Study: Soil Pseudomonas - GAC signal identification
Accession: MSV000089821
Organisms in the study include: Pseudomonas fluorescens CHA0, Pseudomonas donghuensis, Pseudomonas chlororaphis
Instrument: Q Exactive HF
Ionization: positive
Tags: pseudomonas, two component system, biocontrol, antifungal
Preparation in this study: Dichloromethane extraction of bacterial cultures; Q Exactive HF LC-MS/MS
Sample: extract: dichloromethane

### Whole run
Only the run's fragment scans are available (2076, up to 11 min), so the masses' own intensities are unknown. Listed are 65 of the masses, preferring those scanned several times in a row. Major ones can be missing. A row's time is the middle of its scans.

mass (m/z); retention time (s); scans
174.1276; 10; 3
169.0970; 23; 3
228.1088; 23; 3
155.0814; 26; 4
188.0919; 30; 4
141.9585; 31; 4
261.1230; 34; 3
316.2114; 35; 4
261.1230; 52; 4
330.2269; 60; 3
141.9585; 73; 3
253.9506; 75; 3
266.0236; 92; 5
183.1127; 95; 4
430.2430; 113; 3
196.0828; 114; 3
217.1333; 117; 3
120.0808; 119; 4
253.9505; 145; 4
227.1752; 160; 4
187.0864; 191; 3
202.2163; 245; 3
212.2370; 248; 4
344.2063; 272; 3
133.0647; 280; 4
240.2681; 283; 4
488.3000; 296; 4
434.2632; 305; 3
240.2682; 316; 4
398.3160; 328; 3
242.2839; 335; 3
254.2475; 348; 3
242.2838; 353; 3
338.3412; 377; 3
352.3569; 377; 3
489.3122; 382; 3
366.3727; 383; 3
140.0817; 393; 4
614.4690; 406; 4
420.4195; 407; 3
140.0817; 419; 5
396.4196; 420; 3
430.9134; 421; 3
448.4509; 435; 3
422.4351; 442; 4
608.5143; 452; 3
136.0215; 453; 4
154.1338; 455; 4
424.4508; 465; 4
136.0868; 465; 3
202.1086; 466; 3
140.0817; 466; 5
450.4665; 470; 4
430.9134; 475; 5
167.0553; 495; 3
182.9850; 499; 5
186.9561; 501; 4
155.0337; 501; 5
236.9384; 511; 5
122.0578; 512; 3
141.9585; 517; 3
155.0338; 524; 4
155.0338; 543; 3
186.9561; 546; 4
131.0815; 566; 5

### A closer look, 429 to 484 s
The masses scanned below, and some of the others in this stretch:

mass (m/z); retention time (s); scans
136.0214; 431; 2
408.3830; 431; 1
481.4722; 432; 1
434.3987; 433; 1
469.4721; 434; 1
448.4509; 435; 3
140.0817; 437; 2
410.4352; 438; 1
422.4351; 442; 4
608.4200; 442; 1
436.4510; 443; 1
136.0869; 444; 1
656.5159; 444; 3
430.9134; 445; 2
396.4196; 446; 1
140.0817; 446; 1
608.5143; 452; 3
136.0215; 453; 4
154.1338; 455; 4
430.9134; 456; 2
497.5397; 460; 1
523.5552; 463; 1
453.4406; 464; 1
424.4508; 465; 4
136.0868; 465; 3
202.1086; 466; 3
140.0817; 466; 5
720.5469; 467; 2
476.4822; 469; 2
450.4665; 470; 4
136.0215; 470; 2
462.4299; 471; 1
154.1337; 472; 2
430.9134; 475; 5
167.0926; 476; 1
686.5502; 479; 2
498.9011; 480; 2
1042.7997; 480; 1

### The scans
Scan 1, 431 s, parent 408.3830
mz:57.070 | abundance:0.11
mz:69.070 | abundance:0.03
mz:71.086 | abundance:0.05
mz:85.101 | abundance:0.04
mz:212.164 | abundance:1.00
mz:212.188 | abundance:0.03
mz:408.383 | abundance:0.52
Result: Fragments: 212.164 C12H22NO2+, 57.070 C4H9+. Composition C26H50NO2+; not identified further.

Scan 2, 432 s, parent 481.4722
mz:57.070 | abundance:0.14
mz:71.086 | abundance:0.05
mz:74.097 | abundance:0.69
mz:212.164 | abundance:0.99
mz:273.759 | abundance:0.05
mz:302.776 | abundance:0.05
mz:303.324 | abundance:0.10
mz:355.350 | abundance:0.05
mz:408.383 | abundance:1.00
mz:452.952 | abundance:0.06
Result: Tentative formulas, best first: C30H61N2O2+, score 0.88. The first would be C30H60N2O2 as [M+H]+. Assuming C30H61N2O2+: assigned ions: 408.383 C26H50NO2+, 212.164 C12H22NO2+, 74.097 C4H12N+, 71.086 C5H11+, 57.070 C4H9+.

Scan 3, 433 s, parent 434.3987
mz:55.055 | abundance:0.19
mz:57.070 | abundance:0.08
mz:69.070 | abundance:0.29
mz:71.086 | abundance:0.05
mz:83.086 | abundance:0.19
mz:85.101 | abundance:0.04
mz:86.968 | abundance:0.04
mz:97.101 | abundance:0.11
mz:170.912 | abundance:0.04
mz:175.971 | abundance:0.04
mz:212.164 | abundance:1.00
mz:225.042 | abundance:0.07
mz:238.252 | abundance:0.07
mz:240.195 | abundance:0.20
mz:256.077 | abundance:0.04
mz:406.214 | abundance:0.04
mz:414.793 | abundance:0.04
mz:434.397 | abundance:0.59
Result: Tentative formulas, best first: C28H52NO2+, score 0.77. The first would be C28H51NO2 as [M+H]+. Low-mass fragments fit 97.101 C7H13+, 83.086 C6H11+, 69.070 C5H9+.

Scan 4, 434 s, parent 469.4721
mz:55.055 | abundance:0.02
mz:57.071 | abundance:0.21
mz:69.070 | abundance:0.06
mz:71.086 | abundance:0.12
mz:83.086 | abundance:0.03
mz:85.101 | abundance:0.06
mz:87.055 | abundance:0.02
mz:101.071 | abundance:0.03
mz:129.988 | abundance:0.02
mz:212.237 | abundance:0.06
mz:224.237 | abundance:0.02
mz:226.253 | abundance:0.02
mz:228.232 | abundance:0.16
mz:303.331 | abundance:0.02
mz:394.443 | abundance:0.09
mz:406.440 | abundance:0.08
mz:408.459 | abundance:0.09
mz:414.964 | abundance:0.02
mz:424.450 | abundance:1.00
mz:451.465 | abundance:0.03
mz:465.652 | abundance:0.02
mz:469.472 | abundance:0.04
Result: C29H61N2O2+; most likely C29H60N2O2 as [M+H]+. No structure assigned.

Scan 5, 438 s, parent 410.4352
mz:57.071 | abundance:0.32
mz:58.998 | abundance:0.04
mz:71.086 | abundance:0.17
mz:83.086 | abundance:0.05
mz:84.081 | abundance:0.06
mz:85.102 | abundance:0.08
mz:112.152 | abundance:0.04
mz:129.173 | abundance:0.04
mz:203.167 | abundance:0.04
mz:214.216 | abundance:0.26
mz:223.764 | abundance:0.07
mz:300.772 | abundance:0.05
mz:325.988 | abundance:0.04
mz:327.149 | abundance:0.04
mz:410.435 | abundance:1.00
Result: C27H56NO+; most likely C27H55NO as [M+H]+. No structure assigned.

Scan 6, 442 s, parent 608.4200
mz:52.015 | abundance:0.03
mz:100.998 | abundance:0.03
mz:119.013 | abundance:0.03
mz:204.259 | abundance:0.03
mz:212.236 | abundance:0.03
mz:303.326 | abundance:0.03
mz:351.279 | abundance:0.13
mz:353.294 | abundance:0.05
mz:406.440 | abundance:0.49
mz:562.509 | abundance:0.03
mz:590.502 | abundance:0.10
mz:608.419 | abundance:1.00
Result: C36H60NNaO3P+; most likely C36H60NO3P as [M+Na]+. No structure assigned. Likely class: Benzene and substituted derivatives. Another ion of the same compound would help confirm this.

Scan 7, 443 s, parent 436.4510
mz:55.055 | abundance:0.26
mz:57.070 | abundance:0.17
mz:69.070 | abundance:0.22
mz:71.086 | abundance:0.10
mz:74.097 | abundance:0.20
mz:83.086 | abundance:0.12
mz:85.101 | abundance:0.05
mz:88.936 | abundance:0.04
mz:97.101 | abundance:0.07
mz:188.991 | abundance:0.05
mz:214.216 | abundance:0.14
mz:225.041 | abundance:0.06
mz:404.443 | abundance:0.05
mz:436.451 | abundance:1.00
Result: Peaks explained: 74.097 C4H12N+, 69.070 C5H9+, 57.070 C4H9+, 55.055 C4H7+. Composition C29H58NO+; not identified further.

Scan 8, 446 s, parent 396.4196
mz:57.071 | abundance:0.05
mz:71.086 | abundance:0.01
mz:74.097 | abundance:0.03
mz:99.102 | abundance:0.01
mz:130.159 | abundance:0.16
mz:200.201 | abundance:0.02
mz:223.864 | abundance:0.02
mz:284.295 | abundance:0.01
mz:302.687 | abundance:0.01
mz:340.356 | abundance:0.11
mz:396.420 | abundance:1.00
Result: Fragment formulas: 130.159 C8H20N+, 57.071 C4H9+. C26H54NO+; most likely C26H53NO as [M+H]+. No structure assigned.
Chance of each structure for C26H53NO [M+H]+:
N,N-dibutyloctadecanamide, CCCCCCCCCCCCCCCCCC(=O)N(CCCC)CCCC (35%)
N,N-bis(2-methylpropyl)octadecanamide, CCCCCCCCCCCCCCCCCC(=O)N(CC(C)C)CC(C)C (7%)
not listed (58%)

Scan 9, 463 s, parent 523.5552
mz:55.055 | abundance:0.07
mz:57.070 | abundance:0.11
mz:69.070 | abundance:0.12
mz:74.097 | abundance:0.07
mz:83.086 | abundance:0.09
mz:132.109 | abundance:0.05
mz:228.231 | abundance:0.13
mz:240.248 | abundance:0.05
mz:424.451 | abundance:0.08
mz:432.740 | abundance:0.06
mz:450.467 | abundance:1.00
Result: Fragment formulas: 450.467 C30H60NO+, 228.231 C14H30NO+. Tentative composition C34H71N2O+.

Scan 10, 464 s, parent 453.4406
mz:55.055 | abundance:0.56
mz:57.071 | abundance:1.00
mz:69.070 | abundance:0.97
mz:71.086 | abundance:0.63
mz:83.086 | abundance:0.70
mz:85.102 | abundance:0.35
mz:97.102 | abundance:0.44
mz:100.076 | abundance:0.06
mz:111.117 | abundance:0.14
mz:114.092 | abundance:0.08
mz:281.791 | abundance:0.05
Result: Low-mass fragments fit 97.102 C7H13+, 85.102 C6H13+, 83.086 C6H11+, 71.086 C5H11+, 69.070 C5H9+.

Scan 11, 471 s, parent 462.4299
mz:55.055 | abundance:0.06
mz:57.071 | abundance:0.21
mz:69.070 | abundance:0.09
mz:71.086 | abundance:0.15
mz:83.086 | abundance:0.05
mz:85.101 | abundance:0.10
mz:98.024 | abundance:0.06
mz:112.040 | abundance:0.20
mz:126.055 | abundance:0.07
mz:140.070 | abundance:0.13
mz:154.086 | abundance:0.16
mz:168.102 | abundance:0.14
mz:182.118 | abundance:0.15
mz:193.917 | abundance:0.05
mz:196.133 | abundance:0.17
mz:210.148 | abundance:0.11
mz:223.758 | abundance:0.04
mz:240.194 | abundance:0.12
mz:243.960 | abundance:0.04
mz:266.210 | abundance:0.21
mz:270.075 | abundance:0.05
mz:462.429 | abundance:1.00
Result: Peaks explained: 196.133 C11H18NO2+, 112.040 C5H6NO2+, 57.071 C4H9+. Tentative composition C30H56NO2+.

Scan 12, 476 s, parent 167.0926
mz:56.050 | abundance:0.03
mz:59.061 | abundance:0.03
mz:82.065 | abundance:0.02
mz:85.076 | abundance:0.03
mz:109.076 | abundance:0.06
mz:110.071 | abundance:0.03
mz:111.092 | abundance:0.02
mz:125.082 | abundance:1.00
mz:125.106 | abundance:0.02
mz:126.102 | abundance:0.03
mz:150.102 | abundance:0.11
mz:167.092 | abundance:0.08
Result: Fragments: 125.082 C5H9N4+, 109.076 C6H9N2+. C7H11N4O+; most likely C7H10N4O as [M+H]+. No structure assigned.
Chance of each structure for C7H10N4O [M+H]+:
CC(=O)Nc1nc(C)nc(C)n1 (in silico) (6%)
CC(=O)Nc1nnc(C)c(C)n1 (in silico) (5%)
N-[6-(methylamino)pyrimidin-4-yl]acetamide, CNc1cc(NC(C)=O)ncn1 (4%)
not listed (85%)

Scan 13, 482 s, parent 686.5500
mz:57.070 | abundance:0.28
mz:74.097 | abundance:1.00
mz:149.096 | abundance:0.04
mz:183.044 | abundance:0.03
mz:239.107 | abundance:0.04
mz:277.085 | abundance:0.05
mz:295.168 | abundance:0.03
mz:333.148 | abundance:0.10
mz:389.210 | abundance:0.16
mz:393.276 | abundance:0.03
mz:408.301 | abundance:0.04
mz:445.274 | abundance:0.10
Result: Tentative formulas, best first: C46H72NO3+, score 0.70. Low-mass fragments fit 74.097 C4H12N+.

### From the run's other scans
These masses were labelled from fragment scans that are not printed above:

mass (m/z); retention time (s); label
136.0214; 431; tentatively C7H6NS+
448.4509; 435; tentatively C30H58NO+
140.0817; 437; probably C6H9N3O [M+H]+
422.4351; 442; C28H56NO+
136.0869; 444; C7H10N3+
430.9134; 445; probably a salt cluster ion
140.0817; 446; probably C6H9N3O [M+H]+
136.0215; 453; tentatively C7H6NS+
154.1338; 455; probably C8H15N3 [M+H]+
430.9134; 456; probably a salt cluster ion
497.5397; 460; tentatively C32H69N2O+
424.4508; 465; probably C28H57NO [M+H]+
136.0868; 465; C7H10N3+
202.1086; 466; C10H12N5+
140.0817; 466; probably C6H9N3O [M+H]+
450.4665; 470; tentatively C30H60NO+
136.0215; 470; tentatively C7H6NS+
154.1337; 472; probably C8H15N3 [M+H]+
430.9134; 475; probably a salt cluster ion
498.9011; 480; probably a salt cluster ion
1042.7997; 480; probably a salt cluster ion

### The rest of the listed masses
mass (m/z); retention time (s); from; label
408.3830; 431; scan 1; C26H50NO2+
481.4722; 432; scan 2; no label
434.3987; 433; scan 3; no label
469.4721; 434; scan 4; probably C29H60N2O2 [M+H]+
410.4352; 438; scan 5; probably C27H55NO [M+H]+
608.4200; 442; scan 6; probably C36H60NO3P [M+Na]+
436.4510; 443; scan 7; C29H58NO+
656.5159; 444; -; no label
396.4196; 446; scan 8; probably C26H53NO [M+H]+
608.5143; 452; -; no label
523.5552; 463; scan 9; tentatively C34H71N2O+
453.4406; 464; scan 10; no label
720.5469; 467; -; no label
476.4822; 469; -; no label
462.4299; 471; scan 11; tentatively C30H56NO2+
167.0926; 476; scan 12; probably C7H10N4O [M+H]+
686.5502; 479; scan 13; no label